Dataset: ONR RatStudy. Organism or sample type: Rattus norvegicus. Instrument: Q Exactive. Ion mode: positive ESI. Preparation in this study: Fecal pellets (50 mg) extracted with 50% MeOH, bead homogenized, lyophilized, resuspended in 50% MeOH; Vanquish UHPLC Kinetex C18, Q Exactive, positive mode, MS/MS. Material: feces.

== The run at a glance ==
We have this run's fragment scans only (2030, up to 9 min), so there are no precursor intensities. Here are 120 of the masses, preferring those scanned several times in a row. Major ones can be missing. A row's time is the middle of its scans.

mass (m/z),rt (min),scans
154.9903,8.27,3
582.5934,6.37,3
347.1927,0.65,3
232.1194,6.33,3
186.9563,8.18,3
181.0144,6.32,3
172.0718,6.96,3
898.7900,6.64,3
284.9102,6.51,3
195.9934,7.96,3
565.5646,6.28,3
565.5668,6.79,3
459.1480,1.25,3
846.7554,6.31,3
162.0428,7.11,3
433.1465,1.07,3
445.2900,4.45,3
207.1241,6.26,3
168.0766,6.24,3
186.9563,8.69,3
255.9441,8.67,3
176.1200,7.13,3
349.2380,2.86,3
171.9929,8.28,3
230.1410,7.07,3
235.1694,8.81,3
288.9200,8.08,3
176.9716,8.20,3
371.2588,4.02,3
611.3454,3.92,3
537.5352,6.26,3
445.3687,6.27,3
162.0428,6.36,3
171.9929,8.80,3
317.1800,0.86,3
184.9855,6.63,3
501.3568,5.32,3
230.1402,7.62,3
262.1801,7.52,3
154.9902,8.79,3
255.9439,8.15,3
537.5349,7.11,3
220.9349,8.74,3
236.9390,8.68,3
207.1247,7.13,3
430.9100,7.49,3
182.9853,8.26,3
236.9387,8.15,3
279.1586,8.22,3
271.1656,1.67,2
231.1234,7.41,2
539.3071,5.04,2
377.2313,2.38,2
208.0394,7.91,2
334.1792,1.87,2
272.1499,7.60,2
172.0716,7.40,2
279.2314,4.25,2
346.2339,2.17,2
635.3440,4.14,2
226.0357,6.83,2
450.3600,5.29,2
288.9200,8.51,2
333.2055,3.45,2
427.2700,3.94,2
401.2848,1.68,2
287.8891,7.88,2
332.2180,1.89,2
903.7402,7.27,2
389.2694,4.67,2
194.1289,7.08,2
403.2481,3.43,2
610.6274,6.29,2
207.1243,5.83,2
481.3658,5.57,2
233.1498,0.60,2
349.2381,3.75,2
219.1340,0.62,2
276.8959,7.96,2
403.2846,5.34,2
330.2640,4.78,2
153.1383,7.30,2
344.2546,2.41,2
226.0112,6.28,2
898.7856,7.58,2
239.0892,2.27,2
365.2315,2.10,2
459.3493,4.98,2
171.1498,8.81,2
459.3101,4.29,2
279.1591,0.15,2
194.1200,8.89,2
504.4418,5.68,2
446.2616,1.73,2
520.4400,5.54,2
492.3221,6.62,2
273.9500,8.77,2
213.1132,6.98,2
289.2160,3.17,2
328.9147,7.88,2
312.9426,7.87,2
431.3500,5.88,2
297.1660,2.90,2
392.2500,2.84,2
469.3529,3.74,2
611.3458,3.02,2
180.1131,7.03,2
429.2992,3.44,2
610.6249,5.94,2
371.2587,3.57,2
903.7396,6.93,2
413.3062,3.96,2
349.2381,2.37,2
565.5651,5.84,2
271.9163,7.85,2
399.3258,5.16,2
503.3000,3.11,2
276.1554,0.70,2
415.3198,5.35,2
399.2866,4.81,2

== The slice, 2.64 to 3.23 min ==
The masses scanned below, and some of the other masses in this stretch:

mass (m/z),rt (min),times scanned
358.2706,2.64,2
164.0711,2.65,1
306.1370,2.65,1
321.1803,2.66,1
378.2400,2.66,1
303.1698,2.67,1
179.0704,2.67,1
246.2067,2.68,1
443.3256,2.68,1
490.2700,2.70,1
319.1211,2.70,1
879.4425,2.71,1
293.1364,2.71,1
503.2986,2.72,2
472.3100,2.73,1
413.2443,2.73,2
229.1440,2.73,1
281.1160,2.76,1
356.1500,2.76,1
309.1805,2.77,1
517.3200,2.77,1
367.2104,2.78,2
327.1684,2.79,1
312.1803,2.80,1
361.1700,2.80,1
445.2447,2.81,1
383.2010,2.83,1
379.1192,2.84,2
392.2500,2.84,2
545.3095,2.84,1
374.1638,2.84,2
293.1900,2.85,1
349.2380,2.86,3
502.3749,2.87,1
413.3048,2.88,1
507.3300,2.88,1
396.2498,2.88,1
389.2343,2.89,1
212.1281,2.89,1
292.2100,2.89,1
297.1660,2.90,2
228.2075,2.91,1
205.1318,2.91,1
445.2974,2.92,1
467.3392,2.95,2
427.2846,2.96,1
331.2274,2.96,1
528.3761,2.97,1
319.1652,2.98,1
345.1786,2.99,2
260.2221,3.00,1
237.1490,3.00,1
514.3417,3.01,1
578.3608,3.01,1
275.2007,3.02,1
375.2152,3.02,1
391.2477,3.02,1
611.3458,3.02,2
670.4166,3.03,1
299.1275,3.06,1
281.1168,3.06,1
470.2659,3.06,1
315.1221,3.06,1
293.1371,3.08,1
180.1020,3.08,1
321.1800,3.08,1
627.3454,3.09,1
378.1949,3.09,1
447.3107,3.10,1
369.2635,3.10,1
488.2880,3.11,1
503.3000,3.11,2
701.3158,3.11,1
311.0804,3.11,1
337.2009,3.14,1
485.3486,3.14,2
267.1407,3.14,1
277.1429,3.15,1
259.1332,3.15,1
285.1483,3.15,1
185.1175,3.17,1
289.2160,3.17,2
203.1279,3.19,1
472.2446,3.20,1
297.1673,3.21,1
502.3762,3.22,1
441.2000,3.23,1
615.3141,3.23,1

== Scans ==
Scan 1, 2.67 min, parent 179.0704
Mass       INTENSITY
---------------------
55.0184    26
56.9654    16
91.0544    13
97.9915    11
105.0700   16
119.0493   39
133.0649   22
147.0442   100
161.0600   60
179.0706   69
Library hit: Coniferyl aldehyde; C10H10O3; [M+H]+; COc1cc(C=CC=O)ccc1O. Belongs to Benzenoids > Phenols.
Annotated peaks:
m/z 55.0184 C3H3O+
m/z 91.0544 C7H7+ benzyl/tropylium
m/z 105.0700 C8H9+ (C2H2O3 lost)
m/z 119.0493 C8H7O+ (C2H4O2 lost)
m/z 133.0649 C9H9O+ (CH2O2 lost)
m/z 147.0442 C9H7O2+ coumaroyl acylium
m/z 161.0600 C10H9O2+ (H2O lost)
m/z 179.0706 C10H11O3+ precursor

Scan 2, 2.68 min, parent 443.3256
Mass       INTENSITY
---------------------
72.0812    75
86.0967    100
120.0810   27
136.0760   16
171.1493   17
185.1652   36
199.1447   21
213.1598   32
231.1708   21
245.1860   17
Likely formula C22H42N4O5 ([M+H]+, ion C22H43N4O5+). Class: Polypeptides.
Annotated peaks:
m/z 72.0812 C4H10N+
m/z 86.0967 C5H12N+
m/z 120.0810 C8H10N+
m/z 136.0760 C8H10NO+
m/z 171.1493 C9H19N2O+
m/z 185.1652 C10H21N2O+
m/z 199.1447 C10H19N2O2+
m/z 213.1598 C11H21N2O2+
m/z 231.1708 C11H23N2O3+
m/z 245.1860 C12H25N2O3+

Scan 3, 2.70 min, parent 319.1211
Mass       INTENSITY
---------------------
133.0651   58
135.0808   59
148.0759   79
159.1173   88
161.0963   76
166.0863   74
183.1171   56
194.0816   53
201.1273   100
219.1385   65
Ranked ion formulas (unconfirmed): C17H20ClN2O2+ 0.75. If right, neutral C17H19ClN2O2, [M+H]+. Assuming C17H20ClN2O2+: fragments: 219.1385 C14H19O2+, 201.1273 C14H17O+, 183.1171 C14H15+, 166.0863 C9H12NO2+, 161.0963 C11H13O+, 159.1173 C12H15+, 148.0759 C9H10NO+, 135.0808 C9H11O+, 133.0651 C9H9O+.

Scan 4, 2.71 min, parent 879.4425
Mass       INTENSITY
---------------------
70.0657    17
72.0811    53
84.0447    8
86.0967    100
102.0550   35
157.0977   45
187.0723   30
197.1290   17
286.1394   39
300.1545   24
Low-mass fragments fit 102.0550 C4H8NO2+, 86.0967 C5H12N+, 84.0447 C4H6NO+, 72.0811 C4H10N+, 70.0657 C4H8N+. Often a marker: 86.0967 (leucine or isoleucine immonium), 70.0657 (proline immonium); isomers are possible.

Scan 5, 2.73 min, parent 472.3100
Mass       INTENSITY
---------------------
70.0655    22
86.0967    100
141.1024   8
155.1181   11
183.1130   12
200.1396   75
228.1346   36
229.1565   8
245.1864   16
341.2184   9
Likely formula C22H41N5O6 ([M+H]+, ion C22H42N5O6+).
Annotated peaks:
m/z 70.0655 C4H8N+
m/z 86.0967 C5H12N+
m/z 141.1024 C7H13N2O+
m/z 155.1181 C8H15N2O+
m/z 183.1130 C9H15N2O2+
m/z 200.1396 C9H18N3O2+
m/z 228.1346 C10H18N3O3+
m/z 245.1864 C12H25N2O3+
m/z 341.2184 C16H29N4O4+

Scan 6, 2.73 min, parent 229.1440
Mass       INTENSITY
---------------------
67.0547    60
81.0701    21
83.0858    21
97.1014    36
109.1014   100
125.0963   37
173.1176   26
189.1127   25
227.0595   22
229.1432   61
Mass differences fit C5H8O4 to 97.1014, C6H10O4 to 83.0858. Low-mass fragments fit 109.1014 C8H13+, 97.1014 C7H13+, 83.0858 C6H11+, 81.0701 C6H9+, 67.0547 C5H7+.

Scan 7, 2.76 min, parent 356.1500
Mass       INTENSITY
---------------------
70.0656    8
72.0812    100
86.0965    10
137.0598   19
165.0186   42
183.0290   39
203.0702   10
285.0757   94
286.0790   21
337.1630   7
Likely formula C20H21NO5 ([M+H]+, ion C20H22NO5+).
Annotated peaks:
m/z 70.0656 C4H8N+
m/z 72.0812 C4H10N+
m/z 86.0965 C5H12N+
m/z 137.0598 C8H9O2+
m/z 165.0186 C8H5O4+
m/z 183.0290 C8H7O5+
m/z 203.0702 C12H11O3+
m/z 285.0757 C16H13O5+ (C4H9N lost)

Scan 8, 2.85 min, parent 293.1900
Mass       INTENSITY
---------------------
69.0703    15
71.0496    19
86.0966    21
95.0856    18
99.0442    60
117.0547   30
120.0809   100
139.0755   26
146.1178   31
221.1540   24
Low-mass fragments fit 117.0547 C5H9O3+, 95.0856 C7H11+, 86.0966 C5H12N+, 71.0496 C4H7O+, 69.0703 C5H9+. Often a marker: 86.0966 (leucine or isoleucine immonium); isomers are possible.

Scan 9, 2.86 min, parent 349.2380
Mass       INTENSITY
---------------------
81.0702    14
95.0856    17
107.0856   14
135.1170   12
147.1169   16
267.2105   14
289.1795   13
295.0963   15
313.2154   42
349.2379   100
Ion formula C21H33O4+; adduct and structure open.
Annotated peaks:
m/z 81.0702 C6H9+
m/z 95.0856 C7H11+
m/z 107.0856 C8H11+
m/z 135.1170 C10H15+
m/z 147.1169 C11H15+
m/z 267.2105 C20H27+
m/z 289.1795 C18H25O3+ (C3H8O lost)
m/z 313.2154 C21H29O2+ (2 H2O lost)
m/z 349.2379 C21H33O4+ precursor

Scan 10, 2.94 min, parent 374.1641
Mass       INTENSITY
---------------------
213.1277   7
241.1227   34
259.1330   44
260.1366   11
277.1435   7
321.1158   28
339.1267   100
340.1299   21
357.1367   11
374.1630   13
Likely formula C17H24O6S ([M+NH4]+, ion C17H28NO6S+).
Annotated peaks:
m/z 213.1277 C15H17O+
m/z 241.1227 C16H17O2+
m/z 259.1330 C16H19O3+
m/z 277.1435 C16H21O4+
m/z 321.1158 C17H21O4S+ (2 H2O + NH3 lost)
m/z 339.1267 C17H23O5S+ (H2O + NH3 lost)
m/z 357.1367 C17H25O6S+ (NH3 lost)
m/z 374.1630 C17H28NO6S+ precursor

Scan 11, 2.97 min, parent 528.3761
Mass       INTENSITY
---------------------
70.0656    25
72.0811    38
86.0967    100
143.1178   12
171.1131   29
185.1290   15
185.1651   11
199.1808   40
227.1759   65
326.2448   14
Likely formula C26H49N5O6 ([M+H]+, ion C26H50N5O6+).
Annotated peaks:
m/z 70.0656 C4H8N+
m/z 72.0811 C4H10N+
m/z 86.0967 C5H12N+
m/z 143.1178 C7H15N2O+
m/z 171.1131 C8H15N2O2+
m/z 185.1290 C9H17N2O2+
m/z 185.1651 C10H21N2O+
m/z 199.1808 C11H23N2O+
m/z 227.1759 C12H23N2O2+
m/z 326.2448 C17H32N3O3+

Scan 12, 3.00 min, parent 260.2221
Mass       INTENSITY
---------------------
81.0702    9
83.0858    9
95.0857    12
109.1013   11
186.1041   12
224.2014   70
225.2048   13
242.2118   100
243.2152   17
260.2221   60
Likely formula C14H29NO3 ([M+H]+, ion C14H30NO3+). Class: Fatty Acyls.
Annotated peaks:
m/z 81.0702 C6H9+
m/z 83.0858 C6H11+
m/z 95.0857 C7H11+
m/z 109.1013 C8H13+
m/z 224.2014 C14H26NO+ (2 H2O lost)
m/z 242.2118 C14H28NO2+ (H2O lost)
m/z 260.2221 C14H30NO3+ precursor

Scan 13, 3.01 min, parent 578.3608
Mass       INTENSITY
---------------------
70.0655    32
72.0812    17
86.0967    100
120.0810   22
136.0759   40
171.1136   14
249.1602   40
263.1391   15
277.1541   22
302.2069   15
Low-mass fragments fit 120.0810 C8H10N+, 86.0967 C5H12N+, 72.0812 C4H10N+, 70.0655 C4H8N+. Often a marker: 120.0810 (phenylalanine immonium), 86.0967 (leucine or isoleucine immonium), 70.0655 (proline immonium); isomers are possible.

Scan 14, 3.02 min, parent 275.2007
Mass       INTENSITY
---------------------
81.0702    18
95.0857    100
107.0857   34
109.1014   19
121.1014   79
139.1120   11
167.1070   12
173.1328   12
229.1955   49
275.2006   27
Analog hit: 7-ethenyl-1,4a,7-trimethyl-3,4,4b,5,6,9,10,10a-octahydro-2H-phenanthrene-1-carboxylic acid | C=CC1(C)C=C2CCC3C(C)(C(=O)O)CCCC3(C)C2CC1 | [M+H]+ | delta -28.0313 | -C2H4. Formula C18H26O2, [M+H]+. The link is tentative.
Annotated peaks:
m/z 81.0702 C6H9+
m/z 95.0857 C7H11+
m/z 107.0857 C8H11+
m/z 109.1014 C8H13+
m/z 121.1014 C9H13+
m/z 139.1120 C9H15O+
m/z 167.1070 C10H15O2+
m/z 173.1328 C13H17+
m/z 229.1955 C17H25+ (CH2O2 lost)
m/z 275.2006 C18H27O2+ precursor

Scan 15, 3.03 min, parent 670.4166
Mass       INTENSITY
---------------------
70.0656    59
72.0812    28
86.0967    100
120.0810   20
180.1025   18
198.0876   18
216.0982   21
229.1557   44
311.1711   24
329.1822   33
Low-mass fragments fit 120.0810 C8H10N+, 86.0967 C5H12N+, 72.0812 C4H10N+, 70.0656 C4H8N+. Often a marker: 120.0810 (phenylalanine immonium), 86.0967 (leucine or isoleucine immonium), 70.0656 (proline immonium); isomers are possible.

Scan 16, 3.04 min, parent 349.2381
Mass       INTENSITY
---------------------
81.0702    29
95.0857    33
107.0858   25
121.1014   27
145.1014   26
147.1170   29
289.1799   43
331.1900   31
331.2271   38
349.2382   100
Ion formula C21H33O4+; adduct and structure open.
Annotated peaks:
m/z 81.0702 C6H9+
m/z 95.0857 C7H11+
m/z 107.0858 C8H11+
m/z 121.1014 C9H13+
m/z 145.1014 C11H13+
m/z 147.1170 C11H15+
m/z 289.1799 C18H25O3+ (C3H8O lost)
m/z 331.2271 C21H31O3+ (H2O lost)
m/z 349.2382 C21H33O4+ precursor

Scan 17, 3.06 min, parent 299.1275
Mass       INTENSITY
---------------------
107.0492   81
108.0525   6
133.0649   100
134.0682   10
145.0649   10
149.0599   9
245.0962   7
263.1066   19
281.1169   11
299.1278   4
Enterolactone, C18H18O4, [M+H]+, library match (level 2). SMILES O=C1OCC(Cc2cccc(O)c2)C1Cc1cccc(O)c1. Class: Lignans, neolignans and related compounds / Furanoid lignans.
Annotated peaks:
m/z 107.0492 C7H7O+ from *Cc1cccc(O)c1
m/z 133.0649 C9H9O+
m/z 145.0649 C10H9O+
m/z 149.0599 C9H9O2+
m/z 245.0962 C18H13O+ (3 H2O lost)
m/z 263.1066 C18H15O2+ (2 H2O lost)
m/z 281.1169 C18H17O3+ (H2O lost)
m/z 299.1278 C18H19O4+ precursor

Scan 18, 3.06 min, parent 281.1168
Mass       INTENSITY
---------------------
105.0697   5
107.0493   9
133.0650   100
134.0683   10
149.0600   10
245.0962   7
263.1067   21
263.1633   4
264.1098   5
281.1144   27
Comes out with scan 17, and the two masses fit one molecule, C18H18O4, as [M+H]+ there and [M+H-H2O]+ here. That would make the ion C18H17O3+.
Annotated peaks:
m/z 105.0697 C8H9+
m/z 107.0493 C7H7O+
m/z 133.0650 C9H9O+
m/z 149.0600 C9H9O2+
m/z 245.0962 C18H13O+ (2 H2O lost)
m/z 263.1067 C18H15O2+ (H2O lost)
m/z 281.1144 C18H17O3+ precursor

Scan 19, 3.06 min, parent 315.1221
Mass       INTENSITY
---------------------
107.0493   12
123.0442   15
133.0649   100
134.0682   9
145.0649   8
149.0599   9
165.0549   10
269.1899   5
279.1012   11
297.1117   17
Ion formula C18H19O5+; adduct and structure open. Class: Furanoid lignans.
Annotated peaks:
m/z 107.0493 C7H7O+
m/z 123.0442 C7H7O2+
m/z 133.0649 C9H9O+
m/z 145.0649 C10H9O+
m/z 149.0599 C9H9O2+
m/z 165.0549 C9H9O3+
m/z 279.1012 C18H15O3+ (2 H2O lost)
m/z 297.1117 C18H17O4+ (H2O lost)

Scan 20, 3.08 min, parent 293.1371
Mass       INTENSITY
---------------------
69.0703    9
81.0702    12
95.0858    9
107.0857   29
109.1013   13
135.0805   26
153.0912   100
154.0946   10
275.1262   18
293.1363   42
Likely formula C16H20O5 ([M+H]+, ion C16H21O5+).
Annotated peaks:
m/z 69.0703 C5H9+
m/z 81.0702 C6H9+
m/z 95.0858 C7H11+
m/z 107.0857 C8H11+
m/z 109.1013 C8H13+
m/z 135.0805 C9H11O+
m/z 153.0912 C9H13O2+
m/z 293.1363 C16H21O5+ precursor

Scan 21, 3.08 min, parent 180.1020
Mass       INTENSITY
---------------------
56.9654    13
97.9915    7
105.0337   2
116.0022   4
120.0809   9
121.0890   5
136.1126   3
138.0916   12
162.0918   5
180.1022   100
Ion formula C10H14NO2+; adduct and structure open. Possibly formed in the source.
Annotated peaks:
m/z 105.0337 C7H5O+ (C3H9NO lost)
m/z 120.0809 C8H10N+ (C2H4O2 lost)
m/z 121.0890 C8H11N+•
m/z 136.1126 C9H14N+ (CO2 lost)
m/z 138.0916 C8H12NO+ (C2H2O lost)
m/z 162.0918 C10H12NO+ (H2O lost)
m/z 180.1022 C10H14NO2+ precursor

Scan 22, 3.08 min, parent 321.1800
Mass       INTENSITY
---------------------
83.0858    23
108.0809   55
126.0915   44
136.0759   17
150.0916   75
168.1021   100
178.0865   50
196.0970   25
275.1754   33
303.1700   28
Likely formula C17H24N2O4 ([M+H]+, ion C17H25N2O4+).
Annotated peaks:
m/z 83.0858 C6H11+
m/z 108.0809 C7H10N+
m/z 126.0915 C7H12NO+
m/z 136.0759 C8H10NO+
m/z 150.0916 C9H12NO+
m/z 168.1021 C9H14NO2+
m/z 178.0865 C10H12NO2+
m/z 196.0970 C10H14NO3+
m/z 275.1754 C16H23N2O2+ (CH2O2 lost)
m/z 303.1700 C17H23N2O3+ (H2O lost)

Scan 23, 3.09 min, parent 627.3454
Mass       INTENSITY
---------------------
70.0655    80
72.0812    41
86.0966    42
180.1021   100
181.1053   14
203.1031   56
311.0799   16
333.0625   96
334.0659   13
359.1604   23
Low-mass fragments fit 86.0966 C5H12N+, 72.0812 C4H10N+, 70.0655 C4H8N+. Often a marker: 86.0966 (leucine or isoleucine immonium), 70.0655 (proline immonium); isomers are possible.

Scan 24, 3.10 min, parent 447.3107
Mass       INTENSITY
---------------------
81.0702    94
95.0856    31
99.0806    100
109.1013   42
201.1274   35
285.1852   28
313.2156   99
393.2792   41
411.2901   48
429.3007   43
Mass differences fit H2O to 429.3007, 2 H2O to 411.2901, 3 H2O to 393.2792. Low-mass fragments fit 109.1013 C8H13+, 95.0856 C7H11+, 81.0702 C6H9+.

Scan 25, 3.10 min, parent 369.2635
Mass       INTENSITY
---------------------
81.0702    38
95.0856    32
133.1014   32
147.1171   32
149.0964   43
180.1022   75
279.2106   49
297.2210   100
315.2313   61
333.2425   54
Likely formula C21H36O5 ([M+H]+, ion C21H37O5+).
Chance of each structure for C21H36O5 [M+H]+:
Beta-Cortol, CC12CCC(O)CC1CCC1C2C(O)CC2(C)C1CCC2(O)C(O)CO (0.08)
CC(O)C1CC(O)C2(O)C3CCC4CC(O)CCC4(CO)C3CCC12C (0.04)
none of these (0.88)
Annotated peaks:
m/z 81.0702 C6H9+
m/z 95.0856 C7H11+
m/z 133.1014 C10H13+
m/z 147.1171 C11H15+
m/z 149.0964 C10H13O+
m/z 279.2106 C21H27+
m/z 297.2210 C21H29O+
m/z 315.2313 C21H31O2+ (3 H2O lost)
m/z 333.2425 C21H33O3+ (2 H2O lost)

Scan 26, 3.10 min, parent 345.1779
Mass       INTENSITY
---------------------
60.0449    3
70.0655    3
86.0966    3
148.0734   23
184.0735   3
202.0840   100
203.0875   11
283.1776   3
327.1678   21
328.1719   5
Ion formula probably C14H25N4O6+. Possibly formed in the source.
Annotated peaks:
m/z 327.1678 C14H23N4O5+ (H2O lost)

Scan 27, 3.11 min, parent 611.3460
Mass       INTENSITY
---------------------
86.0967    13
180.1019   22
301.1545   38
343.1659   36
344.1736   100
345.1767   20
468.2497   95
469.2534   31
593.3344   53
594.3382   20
Likely formula C33H46N4O7 ([M+H]+, ion C33H47N4O7+). Class: Tetrapyrroles and derivatives.
Annotated peaks:
m/z 86.0967 C5H12N+
m/z 180.1019 C10H14NO2+
m/z 301.1545 C17H21N2O3+
m/z 343.1659 C19H23N2O4+
m/z 344.1736 C19H24N2O4+•
m/z 468.2497 C26H34N3O5+
m/z 593.3344 C33H45N4O6+ (H2O lost)

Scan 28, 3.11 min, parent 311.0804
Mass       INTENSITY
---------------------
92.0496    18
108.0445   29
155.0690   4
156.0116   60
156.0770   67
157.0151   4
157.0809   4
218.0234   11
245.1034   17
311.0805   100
C12H14N4O4S, seen as [M+H]+. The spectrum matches Sulfadimethoxine, COc1cc(NS(=O)(=O)c2ccc(N)cc2)nc(OC)n1 (MSI level 2). The spectrum does not separate it from Sulfadoxine (COc1ncnc(NS(=O)(=O)c2ccc(N)cc2)c1OC). (Benzene and substituted derivatives).
Annotated peaks:
m/z 92.0496 C6H6N+
m/z 108.0445 C6H6NO+
m/z 156.0116 C6H6NO2S+
m/z 156.0770 C6H10N3O2+
m/z 218.0234 C6H8N3O4S+ (C6H7N lost)
m/z 245.1034 C12H13N4O2+ (H2O2S lost)
m/z 311.0805 C12H15N4O4S+ precursor

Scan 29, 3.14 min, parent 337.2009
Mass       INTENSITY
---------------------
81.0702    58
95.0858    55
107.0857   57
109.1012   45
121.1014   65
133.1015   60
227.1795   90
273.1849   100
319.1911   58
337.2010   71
Mass differences fit H2O to 319.1911, CH2O2 + H2O to 273.1849. Low-mass fragments fit 133.1015 C10H13+, 121.1014 C9H13+, 109.1012 C8H13+, 107.0857 C8H11+, 95.0858 C7H11+, 81.0702 C6H9+.

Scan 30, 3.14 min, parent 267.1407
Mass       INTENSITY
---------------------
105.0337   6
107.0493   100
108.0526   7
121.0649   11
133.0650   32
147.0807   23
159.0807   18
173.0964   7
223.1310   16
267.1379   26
Ion formula probably C18H19O2+.
Chance of each structure for C18H22O4 [M+H-2H2O]+:
Enterodiol, OCC(Cc1cccc(O)c1)C(CO)Cc1cccc(O)c1 (0.20)
none of these (0.80)
Annotated peaks:
m/z 105.0337 C7H5O+
m/z 107.0493 C7H7O+
m/z 121.0649 C8H9O+
m/z 133.0650 C9H9O+
m/z 147.0807 C10H11O+
m/z 159.0807 C11H11O+
m/z 173.0964 C12H13O+ (C6H6O lost)
m/z 267.1379 C18H19O2+ precursor

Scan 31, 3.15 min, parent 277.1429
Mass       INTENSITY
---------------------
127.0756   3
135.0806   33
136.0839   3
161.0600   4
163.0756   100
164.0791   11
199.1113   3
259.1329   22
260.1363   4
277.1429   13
Ion formula C16H21O4+; adduct and structure open.
Annotated peaks:
m/z 135.0806 C9H11O+
m/z 161.0600 C10H9O2+
m/z 163.0756 C10H11O2+
m/z 259.1329 C16H19O3+ (H2O lost)
m/z 277.1429 C16H21O4+ precursor

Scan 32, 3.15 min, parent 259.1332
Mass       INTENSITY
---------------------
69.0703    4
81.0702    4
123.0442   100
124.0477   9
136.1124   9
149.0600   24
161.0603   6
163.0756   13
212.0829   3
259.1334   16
Ion formula C16H19O3+; adduct and structure open.
Annotated peaks:
m/z 69.0703 C5H9+
m/z 81.0702 C6H9+
m/z 123.0442 C7H7O2+
m/z 149.0600 C9H9O2+
m/z 161.0603 C10H9O2+ (C6H10O lost)
m/z 163.0756 C10H11O2+ (C6H8O lost)
m/z 259.1334 C16H19O3+ precursor

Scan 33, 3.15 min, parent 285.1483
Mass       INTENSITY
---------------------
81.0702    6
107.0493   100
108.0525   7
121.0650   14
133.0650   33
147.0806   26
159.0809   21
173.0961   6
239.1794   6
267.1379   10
Ion formula C18H21O3+; adduct and structure open.
Annotated peaks:
m/z 81.0702 C6H9+
m/z 107.0493 C7H7O+
m/z 121.0650 C8H9O+
m/z 133.0650 C9H9O+
m/z 147.0806 C10H11O+
m/z 159.0809 C11H11O+
m/z 173.0961 C12H13O+
m/z 267.1379 C18H19O2+ (H2O lost)

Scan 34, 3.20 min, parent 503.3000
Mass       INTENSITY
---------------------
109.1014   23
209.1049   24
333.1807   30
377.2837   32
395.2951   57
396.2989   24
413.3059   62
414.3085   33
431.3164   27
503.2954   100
Low-mass fragments fit 109.1014 C8H13+.

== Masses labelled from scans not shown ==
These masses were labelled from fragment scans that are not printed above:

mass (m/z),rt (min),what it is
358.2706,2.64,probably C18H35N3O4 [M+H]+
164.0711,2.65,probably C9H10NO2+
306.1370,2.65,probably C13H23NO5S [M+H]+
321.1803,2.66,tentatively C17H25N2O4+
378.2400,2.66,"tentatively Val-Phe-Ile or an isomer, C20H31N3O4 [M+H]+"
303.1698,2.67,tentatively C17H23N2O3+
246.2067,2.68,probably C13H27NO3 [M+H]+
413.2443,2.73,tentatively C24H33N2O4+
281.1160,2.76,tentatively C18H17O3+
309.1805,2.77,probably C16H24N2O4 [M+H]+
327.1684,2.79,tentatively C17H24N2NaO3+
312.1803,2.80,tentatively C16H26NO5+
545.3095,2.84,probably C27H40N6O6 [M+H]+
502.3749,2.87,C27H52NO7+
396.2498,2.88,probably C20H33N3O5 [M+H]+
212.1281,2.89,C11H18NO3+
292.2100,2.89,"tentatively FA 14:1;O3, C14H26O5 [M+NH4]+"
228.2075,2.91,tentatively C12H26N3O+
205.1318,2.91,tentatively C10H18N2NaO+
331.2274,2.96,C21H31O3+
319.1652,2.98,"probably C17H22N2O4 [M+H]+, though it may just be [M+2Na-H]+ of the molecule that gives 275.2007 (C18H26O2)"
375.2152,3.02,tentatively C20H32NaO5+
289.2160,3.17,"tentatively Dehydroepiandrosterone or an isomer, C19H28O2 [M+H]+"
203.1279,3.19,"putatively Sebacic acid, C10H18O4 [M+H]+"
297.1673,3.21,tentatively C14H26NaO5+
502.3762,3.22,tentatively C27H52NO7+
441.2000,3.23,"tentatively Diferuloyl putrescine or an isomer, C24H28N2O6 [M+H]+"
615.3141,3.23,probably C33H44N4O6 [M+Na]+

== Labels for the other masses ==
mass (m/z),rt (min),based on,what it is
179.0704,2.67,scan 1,"putatively Coniferyl aldehyde, C10H10O3 [M+H]+"
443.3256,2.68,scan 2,probably C22H42N4O5 [M+H]+
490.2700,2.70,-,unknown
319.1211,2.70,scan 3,unknown
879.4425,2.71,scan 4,unknown
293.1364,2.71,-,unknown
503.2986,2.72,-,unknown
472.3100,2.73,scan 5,probably C22H41N5O6 [M+H]+
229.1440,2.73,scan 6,unknown
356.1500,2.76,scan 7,probably C20H21NO5 [M+H]+
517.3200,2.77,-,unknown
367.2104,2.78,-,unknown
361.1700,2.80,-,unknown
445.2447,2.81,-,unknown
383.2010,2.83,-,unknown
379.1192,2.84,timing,probably [M+Na]+ of the molecule that gives 374.1638 (C17H24O6S)
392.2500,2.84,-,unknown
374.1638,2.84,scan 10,probably C17H24O6S [M+NH4]+
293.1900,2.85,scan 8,unknown
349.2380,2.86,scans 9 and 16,C21H33O4+
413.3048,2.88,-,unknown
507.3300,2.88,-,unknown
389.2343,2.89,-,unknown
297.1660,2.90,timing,probably [M+Na]+ of the molecule that gives 292.2100 (tentatively FA 14:1;O3)
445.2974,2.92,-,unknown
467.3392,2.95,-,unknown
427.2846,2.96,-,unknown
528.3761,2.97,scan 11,probably C26H49N5O6 [M+H]+
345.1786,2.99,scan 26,tentatively C14H25N4O6+
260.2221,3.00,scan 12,probably C14H29NO3 [M+H]+
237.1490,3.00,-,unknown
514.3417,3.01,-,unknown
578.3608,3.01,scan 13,unknown
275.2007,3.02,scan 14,probably C18H26O2 [M+H]+
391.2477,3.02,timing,probably [M+Na]+ of the molecule that gives 369.2635 (C21H36O5)
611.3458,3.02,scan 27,probably C33H46N4O7 [M+H]+
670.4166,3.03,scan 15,unknown
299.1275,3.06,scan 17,"putatively Enterolactone, C18H18O4 [M+H]+"
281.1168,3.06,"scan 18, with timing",probably [M+H-H2O]+ of the molecule that gives 299.1275 (putatively Enterolactone)
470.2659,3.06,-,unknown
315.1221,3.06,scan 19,C18H19O5+
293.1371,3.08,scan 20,probably C16H20O5 [M+H]+
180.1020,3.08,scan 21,C10H14NO2+
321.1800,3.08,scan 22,probably C17H24N2O4 [M+H]+
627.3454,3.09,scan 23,unknown
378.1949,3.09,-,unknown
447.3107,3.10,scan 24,unknown
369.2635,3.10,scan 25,probably C21H36O5 [M+H]+
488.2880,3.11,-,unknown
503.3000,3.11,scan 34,unknown
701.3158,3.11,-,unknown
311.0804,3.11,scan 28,"putatively Sulfadimethoxine or an isomer, C12H14N4O4S [M+H]+, often an added standard"
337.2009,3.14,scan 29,unknown
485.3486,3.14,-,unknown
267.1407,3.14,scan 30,tentatively C18H19O2+
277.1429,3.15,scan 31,C16H21O4+
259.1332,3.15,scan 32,C16H19O3+
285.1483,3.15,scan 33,C18H21O3+
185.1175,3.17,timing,probably [M+H-H2O]+ of the molecule that gives 203.1279 (putatively Sebacic acid)
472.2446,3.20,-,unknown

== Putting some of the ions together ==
- At 2.84 min, 2 masses probably come from one molecule, C17H24O6S: 374.1638 [M+NH4]+ and 379.1192 [M+Na]+.
- At 2.89 min, 2 masses probably come from one molecule, tentatively FA 14:1;O3 (C14H26O5): 292.2100 [M+NH4]+ and 297.1660 [M+Na]+.
- At 3.06 min, 2 masses probably come from one molecule, putatively Enterolactone (C18H18O4): 299.1275 [M+H]+ and 281.1168 [M+H-H2O]+.
- At 3.10 min, 2 masses probably come from one molecule, C21H36O5: 369.2635 [M+H]+ and 391.2477 [M+Na]+.
- At 3.19 min, 2 masses probably come from one molecule, putatively Sebacic acid (C10H18O4): 203.1279 [M+H]+ and 185.1175 [M+H-H2O]+.